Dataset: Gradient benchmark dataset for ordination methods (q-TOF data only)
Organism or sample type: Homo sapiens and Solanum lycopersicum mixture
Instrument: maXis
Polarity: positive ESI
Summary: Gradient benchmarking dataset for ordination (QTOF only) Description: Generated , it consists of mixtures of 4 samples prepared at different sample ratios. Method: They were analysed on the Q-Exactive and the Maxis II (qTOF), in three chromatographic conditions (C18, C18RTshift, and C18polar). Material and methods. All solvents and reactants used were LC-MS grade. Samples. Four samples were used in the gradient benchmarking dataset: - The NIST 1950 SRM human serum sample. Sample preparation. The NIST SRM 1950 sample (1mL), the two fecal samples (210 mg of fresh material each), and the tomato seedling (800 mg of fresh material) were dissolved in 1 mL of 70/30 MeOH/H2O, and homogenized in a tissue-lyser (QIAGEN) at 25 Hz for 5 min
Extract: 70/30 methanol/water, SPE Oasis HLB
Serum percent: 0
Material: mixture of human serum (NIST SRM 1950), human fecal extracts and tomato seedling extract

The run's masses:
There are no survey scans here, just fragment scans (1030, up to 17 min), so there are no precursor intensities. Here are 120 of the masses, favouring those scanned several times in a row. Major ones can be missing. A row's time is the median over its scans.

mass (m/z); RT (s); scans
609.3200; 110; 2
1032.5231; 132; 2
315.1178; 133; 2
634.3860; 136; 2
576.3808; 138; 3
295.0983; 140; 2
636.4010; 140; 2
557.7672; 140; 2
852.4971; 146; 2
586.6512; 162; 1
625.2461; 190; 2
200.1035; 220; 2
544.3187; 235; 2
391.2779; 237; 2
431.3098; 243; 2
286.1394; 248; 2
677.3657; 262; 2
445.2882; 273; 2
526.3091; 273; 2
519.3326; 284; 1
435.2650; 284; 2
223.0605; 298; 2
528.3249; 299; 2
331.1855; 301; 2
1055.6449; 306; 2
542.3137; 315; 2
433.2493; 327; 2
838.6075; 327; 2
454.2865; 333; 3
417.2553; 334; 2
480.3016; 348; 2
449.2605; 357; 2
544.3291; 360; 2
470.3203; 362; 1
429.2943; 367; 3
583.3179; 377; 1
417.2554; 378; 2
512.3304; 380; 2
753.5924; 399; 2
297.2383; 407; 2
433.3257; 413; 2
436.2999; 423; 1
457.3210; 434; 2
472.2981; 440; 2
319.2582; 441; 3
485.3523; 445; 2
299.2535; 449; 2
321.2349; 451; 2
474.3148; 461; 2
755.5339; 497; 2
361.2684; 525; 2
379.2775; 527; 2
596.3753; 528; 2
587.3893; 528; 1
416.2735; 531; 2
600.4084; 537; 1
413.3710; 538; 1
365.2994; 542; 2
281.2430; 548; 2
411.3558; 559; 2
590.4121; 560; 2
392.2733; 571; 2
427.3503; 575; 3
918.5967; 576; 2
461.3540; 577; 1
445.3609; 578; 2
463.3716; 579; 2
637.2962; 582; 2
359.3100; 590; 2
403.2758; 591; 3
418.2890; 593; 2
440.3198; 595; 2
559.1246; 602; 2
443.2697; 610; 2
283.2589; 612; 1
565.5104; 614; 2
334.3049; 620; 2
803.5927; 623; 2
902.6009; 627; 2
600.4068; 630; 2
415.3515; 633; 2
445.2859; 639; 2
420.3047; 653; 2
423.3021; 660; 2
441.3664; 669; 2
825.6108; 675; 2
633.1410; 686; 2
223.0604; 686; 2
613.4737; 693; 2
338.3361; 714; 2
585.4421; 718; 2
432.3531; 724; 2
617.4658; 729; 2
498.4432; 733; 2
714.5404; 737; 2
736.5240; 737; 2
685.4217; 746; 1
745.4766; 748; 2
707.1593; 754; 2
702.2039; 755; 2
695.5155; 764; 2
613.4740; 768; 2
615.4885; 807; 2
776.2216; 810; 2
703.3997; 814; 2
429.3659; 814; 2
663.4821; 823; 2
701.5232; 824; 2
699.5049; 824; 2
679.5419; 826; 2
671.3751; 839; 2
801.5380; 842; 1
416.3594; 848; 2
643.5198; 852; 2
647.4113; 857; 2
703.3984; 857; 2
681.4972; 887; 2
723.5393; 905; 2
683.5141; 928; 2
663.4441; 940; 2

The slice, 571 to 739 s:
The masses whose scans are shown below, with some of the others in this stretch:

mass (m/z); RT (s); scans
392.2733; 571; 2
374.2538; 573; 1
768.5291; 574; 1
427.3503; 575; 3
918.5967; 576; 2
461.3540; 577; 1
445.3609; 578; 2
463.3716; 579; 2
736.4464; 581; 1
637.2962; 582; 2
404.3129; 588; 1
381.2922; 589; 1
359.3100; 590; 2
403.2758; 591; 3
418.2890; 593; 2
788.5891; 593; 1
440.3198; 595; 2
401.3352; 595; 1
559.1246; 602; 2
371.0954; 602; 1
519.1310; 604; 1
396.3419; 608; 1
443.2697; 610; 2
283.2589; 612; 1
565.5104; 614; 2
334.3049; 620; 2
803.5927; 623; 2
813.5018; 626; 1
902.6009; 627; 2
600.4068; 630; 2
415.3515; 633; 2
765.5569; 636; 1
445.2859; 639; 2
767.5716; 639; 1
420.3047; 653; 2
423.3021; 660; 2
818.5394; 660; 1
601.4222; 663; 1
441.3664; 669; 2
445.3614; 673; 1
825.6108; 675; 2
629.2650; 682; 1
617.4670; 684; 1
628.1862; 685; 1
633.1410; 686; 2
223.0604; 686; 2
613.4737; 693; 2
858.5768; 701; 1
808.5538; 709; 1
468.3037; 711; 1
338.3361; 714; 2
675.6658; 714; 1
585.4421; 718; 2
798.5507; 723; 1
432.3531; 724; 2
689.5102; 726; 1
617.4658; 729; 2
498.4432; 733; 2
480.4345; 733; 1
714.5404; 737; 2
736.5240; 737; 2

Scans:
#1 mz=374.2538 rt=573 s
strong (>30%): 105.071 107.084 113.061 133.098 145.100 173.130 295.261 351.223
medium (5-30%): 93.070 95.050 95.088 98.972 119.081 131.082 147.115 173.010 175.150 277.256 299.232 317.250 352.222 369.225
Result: Tentative composition C19H36NO6+. Some main peaks are unassigned, so the spectrum may be mixed.

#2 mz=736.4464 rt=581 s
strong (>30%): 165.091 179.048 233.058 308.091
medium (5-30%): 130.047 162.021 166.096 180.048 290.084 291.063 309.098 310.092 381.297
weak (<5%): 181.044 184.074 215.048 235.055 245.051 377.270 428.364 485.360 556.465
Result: Likely formula C39H65N3O8S ([M+H]+, ion C39H66N3O8S+). (p = 0.89).
Peak formulas, by exact mass: 165.091 C10H13O2+; 162.021 C5H8NO3S+

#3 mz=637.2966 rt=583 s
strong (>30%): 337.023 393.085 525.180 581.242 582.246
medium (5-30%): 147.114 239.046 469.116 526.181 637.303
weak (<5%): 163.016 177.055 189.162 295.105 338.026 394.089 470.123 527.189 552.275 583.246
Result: Tentative composition C33H51O8P2+. (p = 0.58).
Peak formulas, by exact mass: 637.303 precursor; 581.242 C29H43O8P2+ (C4H8 lost); 525.180 C25H35O8P2+ (C8H16 lost); 469.116 C21H27O8P2+ (C12H24 lost); 393.085 C15H23O8P2+
Possible structures for C33H50O8P2 [M+H]+ (probability): CC(C)(C)c1ccc(OP2(=O)OCC3(CO2)COP(=O)(Oc2ccc(C(C)(C)C)cc2C(C)(C)C)OC3)c(C(C)(C)C)c1 (0.29); none of these (0.71)

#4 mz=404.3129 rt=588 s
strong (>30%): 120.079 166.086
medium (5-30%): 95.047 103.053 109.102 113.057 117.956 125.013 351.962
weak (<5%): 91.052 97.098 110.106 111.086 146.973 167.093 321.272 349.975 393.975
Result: Likely Phe-C16:0, CCCCCCCCCCCCCCCC(=O)NC(Cc1ccccc1)C(=O)O or a close isomer (C25H41NO3, [M+H]+). (p = 0.86). Likely class: Carboxylic acids and derivatives. This scan alone may not settle the call.
Peak formulas, by exact mass: 166.086 C9H12NO2+; 120.079 C8H10N+; 109.102 C8H13+; 103.053 C8H7+

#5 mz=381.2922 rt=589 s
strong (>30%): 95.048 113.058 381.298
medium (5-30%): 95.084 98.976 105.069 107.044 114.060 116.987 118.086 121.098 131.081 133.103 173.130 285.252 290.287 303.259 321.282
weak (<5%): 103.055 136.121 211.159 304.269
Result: Tentative composition C21H42NaO4+. (p = 0.69).
Peak formulas, by exact mass: 381.298 precursor; 321.282 C21H37O2+; 133.103 C10H13+; 103.055 C8H7+

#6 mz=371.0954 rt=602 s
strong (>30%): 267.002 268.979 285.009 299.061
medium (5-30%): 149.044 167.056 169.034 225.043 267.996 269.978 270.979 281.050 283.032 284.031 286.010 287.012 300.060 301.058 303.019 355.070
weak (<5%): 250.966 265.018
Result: Reads as siloxane background ion. (p = 0.95)

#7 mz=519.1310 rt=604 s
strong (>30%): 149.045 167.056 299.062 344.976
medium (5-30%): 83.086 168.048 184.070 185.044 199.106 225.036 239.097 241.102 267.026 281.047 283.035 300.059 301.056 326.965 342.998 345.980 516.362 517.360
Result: Reads as siloxane background ion. (p = 0.95)

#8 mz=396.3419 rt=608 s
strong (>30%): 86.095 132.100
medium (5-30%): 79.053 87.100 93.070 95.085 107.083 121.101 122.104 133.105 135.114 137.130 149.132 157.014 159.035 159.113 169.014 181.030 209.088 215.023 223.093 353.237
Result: Likely formula C24H45NO3 ([M+H]+, ion C24H46NO3+). Some main peaks are unassigned, so the spectrum may be mixed.

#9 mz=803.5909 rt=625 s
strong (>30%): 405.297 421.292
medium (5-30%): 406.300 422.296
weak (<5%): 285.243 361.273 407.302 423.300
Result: Tentative composition C50H79N2O6+. Another ion of the same compound would help confirm this. (p = 0.65)

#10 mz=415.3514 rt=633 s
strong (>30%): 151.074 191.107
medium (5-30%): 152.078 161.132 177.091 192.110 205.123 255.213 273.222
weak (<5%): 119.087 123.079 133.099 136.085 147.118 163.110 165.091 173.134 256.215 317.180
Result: Tentative composition C28H47O2+. (p = 0.87). Likely class: Prenol lipids.
Peak formulas, by exact mass: 273.222 C19H29O+ (C9H18O lost); 255.213 C19H27+ (C9H20O2 lost); 205.123 C13H17O2+; 191.107 C12H15O2+; 177.091 C11H13O2+; 161.132 C12H17+; 151.074 C9H11O2+
Possible structures for C28H46O2 [M+H]+ (probability): CC(C)=CCCC(C)CCCC(C)CCCC1(C)CCc2cc(O)c(C)c(C)c2O1 (0.14); CC(C)=CCCC(C)CCCC(C)CCCC1(C)CCc2c(C)c(O)cc(C)c2O1 (0.13); none of these (0.73)

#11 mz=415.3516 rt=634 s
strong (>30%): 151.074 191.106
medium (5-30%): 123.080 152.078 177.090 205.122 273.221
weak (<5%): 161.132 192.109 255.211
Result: Likely formula C28H46O2 ([M+H]+, ion C28H47O2+). (p = 0.70). Likely class: Prenol lipids.
Peak formulas, by exact mass: 273.221 C19H29O+ (C9H18O lost); 205.122 C13H17O2+; 191.106 C12H15O2+; 177.090 C11H13O2+; 151.074 C9H11O2+; 123.080 C8H11O+
Possible structures for C28H46O2 [M+H]+ (probability): CC(C)=CCCC(C)CCCC(C)CCCC1(C)CCc2cc(O)c(C)c(C)c2O1 (0.15); CC(C)=CCCC(C)CCCC(C)CCCC1(C)CCc2c(C)c(O)cc(C)c2O1 (0.13); none of these (0.72)

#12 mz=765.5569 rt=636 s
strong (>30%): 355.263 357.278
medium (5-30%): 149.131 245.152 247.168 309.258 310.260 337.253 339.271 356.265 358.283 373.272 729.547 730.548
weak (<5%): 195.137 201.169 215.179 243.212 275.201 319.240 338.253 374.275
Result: Tentative composition C48H77O7+. (p = 0.51).
Peak formulas, by exact mass: 729.547 C48H73O5+ (2 H2O lost); 373.272 C24H37O3+; 357.278 C24H37O2+; 355.263 C24H35O2+; 339.271 C24H35O+; 337.253 C24H33O+; 309.258 C23H33+; 247.168 C16H23O2+; 245.152 C16H21O2+; 215.179 C16H23+; 149.131 C11H17+
Possible structures for C48H76O7 [M+H]+ (probability): CC(CCC(=O)OC1CCC2(C)C(CCC3C2CC(O)C2(C)C(C(C)CCC(=O)O)CCC32)C1)C1CCC2C3CCC4CC(O)CCC4(C)C3CC(=O)C12C (0.15); none of these (0.85)

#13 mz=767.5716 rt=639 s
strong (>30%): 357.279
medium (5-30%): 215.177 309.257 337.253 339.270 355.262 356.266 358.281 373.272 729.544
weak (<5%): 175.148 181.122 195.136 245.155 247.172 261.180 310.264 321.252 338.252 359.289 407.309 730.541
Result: Likely formula C48H78O7 ([M+H]+, ion C48H79O7+). (p = 0.74).
Peak formulas, by exact mass: 373.272 C24H37O3+; 357.279 C24H37O2+; 355.262 C24H35O2+; 339.270 C24H35O+; 337.253 C24H33O+; 309.257 C23H33+
Possible structures for C48H78O7 [M+H]+ (probability): CC(CCC(=O)OC1CCC2(C)C(CCC3C2CC(O)C2(C)C(C(C)CCC(=O)O)CCC32)C1)C1CCC2C3CCC4CC(O)CCC4(C)C3CC(O)C12C (0.11); CC(CCC(=O)OC1CCC2(C)C(C1)CC(O)C1C2CCC2(C)C(C(C)CCC(=O)O)CCC12)C1CCC2C3C(O)CC4CC(O)CCC4(C)C3CCC12C (0.05); none of these (0.84)

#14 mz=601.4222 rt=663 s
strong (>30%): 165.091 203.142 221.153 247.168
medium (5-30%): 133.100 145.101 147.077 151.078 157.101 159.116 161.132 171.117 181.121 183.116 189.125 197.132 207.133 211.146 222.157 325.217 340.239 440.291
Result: Tentative composition C40H57O4+. (p = 0.79).
Peak formulas, by exact mass: 325.217 C22H29O2+; 247.168 C16H23O2+; 221.153 C14H21O2+; 211.146 C16H19+; 203.142 C14H19O+; 197.132 C15H17+; 183.116 C14H15+; 181.121 C11H17O2+; 171.117 C13H15+; 165.091 C10H13O2+; 161.132 C12H17+; 159.116 C12H15+; 157.101 C12H13+; 145.101 C11H13+; 133.100 C10H13+

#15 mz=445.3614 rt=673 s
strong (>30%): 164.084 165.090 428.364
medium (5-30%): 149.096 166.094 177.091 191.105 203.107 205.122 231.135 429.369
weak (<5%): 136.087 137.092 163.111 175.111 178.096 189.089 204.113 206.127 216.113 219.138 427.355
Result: Likely formula C29H48O3 ([M+H]+, ion C29H49O3+). (p = 0.86). Likely class: Prenol lipids.
Peak formulas, by exact mass: 231.135 C15H19O2+; 219.138 C14H19O2+; 205.122 C13H17O2+; 203.107 C13H15O2+; 191.105 C12H15O2+; 177.091 C11H13O2+; 175.111 C12H15O+; 165.090 C10H13O2+; 149.096 C10H13O+
Possible structures for C29H48O3 [M+H]+ (probability): Cc1c(C)c2c(c(C)c1O)CC(=O)C(C)(CCCC(C)CCCC(C)CCCC(C)C)O2 (0.17); Cc1c(C)c2c(c(C)c1O)CCC(C)(CCCC(C)CCCC(C)CCCC1(C)CO1)O2 (in silico) (0.06); none of these (0.77)

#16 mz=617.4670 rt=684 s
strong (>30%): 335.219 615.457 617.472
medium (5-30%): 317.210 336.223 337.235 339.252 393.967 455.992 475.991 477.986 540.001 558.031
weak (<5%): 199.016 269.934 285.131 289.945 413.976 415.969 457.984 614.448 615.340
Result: Tentative composition C36H64NaO6+. What was isolated is the M+2 isotope of that ion. (p = 0.64)

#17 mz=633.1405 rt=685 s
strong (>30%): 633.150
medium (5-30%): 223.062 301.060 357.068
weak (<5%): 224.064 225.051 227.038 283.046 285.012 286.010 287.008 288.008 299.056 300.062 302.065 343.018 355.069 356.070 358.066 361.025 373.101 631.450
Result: Tentative composition C27H30NaO16+. Another ion of the same compound would help confirm this. (p = 0.85).
Peak formulas, by exact mass: 633.150 precursor; 285.012 C7H9O12+; 283.046 C12H11O8+; 227.038 C6H11O9+; 225.051 C12H10NaO3+; 223.062 C11H11O5+

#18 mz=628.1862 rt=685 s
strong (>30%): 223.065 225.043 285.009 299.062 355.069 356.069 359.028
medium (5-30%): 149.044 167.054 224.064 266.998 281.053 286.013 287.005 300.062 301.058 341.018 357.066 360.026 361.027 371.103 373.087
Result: Reads as siloxane background ion. (p = 0.95)

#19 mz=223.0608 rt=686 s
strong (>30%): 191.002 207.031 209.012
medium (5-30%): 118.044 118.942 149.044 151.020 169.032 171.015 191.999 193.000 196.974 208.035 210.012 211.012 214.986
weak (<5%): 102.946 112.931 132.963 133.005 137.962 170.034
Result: Tentative composition C11H11O5+. Possibly formed in the source. Some main peaks are unassigned, so the spectrum may be mixed.

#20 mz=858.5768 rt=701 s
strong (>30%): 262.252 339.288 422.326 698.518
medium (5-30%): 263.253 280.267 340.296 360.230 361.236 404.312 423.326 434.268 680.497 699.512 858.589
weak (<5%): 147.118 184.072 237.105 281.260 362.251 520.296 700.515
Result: Tentatively CCCCCCCCC=CCCCCCCCC(=O)OCC(COP(=O)(O)OCCNC(=O)CCCC(=O)O)OC(=O)CCCCCCCC=CCCCCCCCC or a related isomer (C46H84NO11P, [M+H]+). This scan alone may not settle the call. (p = 0.51).
Peak formulas, by exact mass: 858.589 precursor; 422.326 C25H44NO4+; 339.288 C21H39O3+; 262.252 C18H32N+; 184.072 C5H15NO4P+; 147.118 C11H15+

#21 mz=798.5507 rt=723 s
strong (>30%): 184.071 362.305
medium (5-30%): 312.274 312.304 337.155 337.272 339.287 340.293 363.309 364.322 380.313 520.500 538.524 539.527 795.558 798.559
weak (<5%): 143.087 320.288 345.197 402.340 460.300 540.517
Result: Tentatively the lipid PI-Cer 34:0;O3 (C40H80NO12P, [M+H]+). (p = 0.68).
Peak formulas, by exact mass: 540.517 C37H66NO+; 460.300 C20H47NO8P+; 402.340 C26H44NO2+; 380.313 C23H42NO3+; 364.322 C23H42NO2+; 362.305 C23H40NO2+; 339.287 C21H39O3+; 337.272 C21H37O3+; 184.071 C5H15NO4P+; 143.087 C11H11+

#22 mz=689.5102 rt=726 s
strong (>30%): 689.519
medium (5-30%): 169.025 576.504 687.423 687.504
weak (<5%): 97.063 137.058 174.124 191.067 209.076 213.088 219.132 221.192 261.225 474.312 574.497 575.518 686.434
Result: Tentative composition C38H74O8P+. This scan alone may not settle the call. (p = 0.67).
Peak formulas, by exact mass: 689.519 precursor; 221.192 C15H25O+; 213.088 C7H18O5P+; 169.025 C4H10O5P+; 137.058 C8H9O2+; 97.063 C6H9O+
Possible structures for C38H73O8P [M+H]+ (probability): CCCCCCCCC=CCCCCCCCC(=O)OC(COC(=O)CCCCCCCCCCCCCCC)COP(=O)(O)OC (0.20); CCCCCCCCCC=CCCCCCCCC(=O)OC(COC(=O)CCCCCCCCCCCCCC)COP(=O)(O)OC (0.03); CCCCCCC=CCCCCCCCC(=O)OC(COC(=O)CCCCCCCCCCCCCCCCC)COP(=O)(O)OC (0.03); CCCCCCCC=CCCCCCCCC(=O)OC(COC(=O)CCCCCCCCCCCCCCCC)COP(=O)(O)OC (0.03); CCCCCCCCC=CCCCCCCCCCCCC(=O)OC(COC(=O)CCCCCCCCCCC)COP(=O)(O)OC (0.03); none of these (0.68)

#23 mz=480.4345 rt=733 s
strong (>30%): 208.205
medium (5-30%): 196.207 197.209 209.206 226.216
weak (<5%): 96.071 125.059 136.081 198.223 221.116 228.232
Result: Tentatively the lipid Cer 30:2;O2 (C30H57NO3, [M+H]+). (p = 0.51).
Peak formulas, by exact mass: 226.216 C14H28NO+; 208.205 C14H26N+; 196.207 C13H26N+

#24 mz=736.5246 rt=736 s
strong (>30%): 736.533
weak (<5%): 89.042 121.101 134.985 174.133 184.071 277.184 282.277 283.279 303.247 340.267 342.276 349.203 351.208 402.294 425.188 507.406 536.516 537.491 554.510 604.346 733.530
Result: Tentatively the lipid PC O-34:6 (C42H74NO7P, [M+H]+). This scan alone may not settle the call. (p = 0.61).
Peak formulas, by exact mass: 736.533 precursor; 537.491 C34H65O4+ (C8H10NO3P lost); 536.516 C38H66N+; 340.267 C23H34NO+; 282.277 C18H36NO+; 134.985 C3H4O4P+; 121.101 C9H13+

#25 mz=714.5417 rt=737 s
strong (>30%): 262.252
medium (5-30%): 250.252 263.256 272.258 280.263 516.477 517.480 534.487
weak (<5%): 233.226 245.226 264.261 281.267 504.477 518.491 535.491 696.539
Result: Likely formula C40H75NO9 ([M+H]+, ion C40H76NO9+). (p = 0.99). Likely class: Sphingolipids.
Peak formulas, by exact mass: 534.487 C34H64NO3+ (C6H12O6 lost); 516.477 C34H62NO2+ (C6H14O7 lost); 280.263 C18H34NO+; 272.258 C16H34NO2+; 262.252 C18H32N+; 250.252 C17H32N+; 245.226 C18H29+; 233.226 C17H29+

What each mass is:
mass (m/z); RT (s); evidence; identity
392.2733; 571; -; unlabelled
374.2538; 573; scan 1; tentatively C19H36NO6+ (the spectrum may be mixed)
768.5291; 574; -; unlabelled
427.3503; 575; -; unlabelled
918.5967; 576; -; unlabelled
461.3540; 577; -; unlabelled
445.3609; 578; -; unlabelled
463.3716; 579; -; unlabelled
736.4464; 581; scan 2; probably C39H65N3O8S [M+H]+
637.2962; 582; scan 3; tentatively C33H51O8P2+
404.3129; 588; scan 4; likely Phe-C16:0 or an isomer, C25H41NO3 [M+H]+
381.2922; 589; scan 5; tentatively C21H42NaO4+
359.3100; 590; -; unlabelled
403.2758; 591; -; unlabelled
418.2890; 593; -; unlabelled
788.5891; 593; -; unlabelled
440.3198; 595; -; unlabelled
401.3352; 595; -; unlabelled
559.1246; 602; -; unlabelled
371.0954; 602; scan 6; probably a siloxane background ion
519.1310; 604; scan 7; probably a siloxane background ion
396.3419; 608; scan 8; probably C24H45NO3 [M+H]+ (the spectrum may be mixed)
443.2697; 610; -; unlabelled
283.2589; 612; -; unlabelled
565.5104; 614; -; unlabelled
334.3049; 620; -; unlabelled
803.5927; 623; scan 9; tentatively C50H79N2O6+
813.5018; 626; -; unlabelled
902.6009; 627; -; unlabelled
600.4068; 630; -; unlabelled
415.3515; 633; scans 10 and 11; probably C28H46O2 [M+H]+
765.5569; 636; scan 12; tentatively C48H77O7+
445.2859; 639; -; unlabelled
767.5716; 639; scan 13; probably C48H78O7 [M+H]+
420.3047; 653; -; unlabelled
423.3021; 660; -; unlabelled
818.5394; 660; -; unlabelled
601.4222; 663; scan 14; tentatively C40H57O4+
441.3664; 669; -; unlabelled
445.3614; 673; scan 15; probably C29H48O3 [M+H]+
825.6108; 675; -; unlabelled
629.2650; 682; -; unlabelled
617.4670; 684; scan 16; perhaps an isotope peak of C36H64NaO6+
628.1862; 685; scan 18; probably a siloxane background ion
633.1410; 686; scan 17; tentatively C27H30NaO16+
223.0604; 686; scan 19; tentatively C11H11O5+ (the spectrum may be mixed)
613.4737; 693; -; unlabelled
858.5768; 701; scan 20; tentatively CCCCCCCCC=CCCCCCCCC(=O)OCC(COP(=O)(O)OCCNC(=O)CCCC(=O)O)OC(=O)CCCCCCCC=CCCCCCCCC or an isomer, C46H84NO11P [M+H]+
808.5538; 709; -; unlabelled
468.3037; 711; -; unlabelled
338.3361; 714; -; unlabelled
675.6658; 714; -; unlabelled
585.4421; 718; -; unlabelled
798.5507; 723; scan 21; tentatively PI-Cer 34:0;O3, C40H80NO12P [M+H]+
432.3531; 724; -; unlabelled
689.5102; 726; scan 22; tentatively C38H74O8P+
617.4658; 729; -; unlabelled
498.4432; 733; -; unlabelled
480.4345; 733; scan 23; tentatively Cer 30:2;O2, C30H57NO3 [M+H]+
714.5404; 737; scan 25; probably C40H75NO9 [M+H]+
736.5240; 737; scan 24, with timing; tentatively PC O-34:6, C42H74NO7P [M+H]+, though it may just be [M+Na]+ of the molecule that gives 714.5404 (C40H75NO9)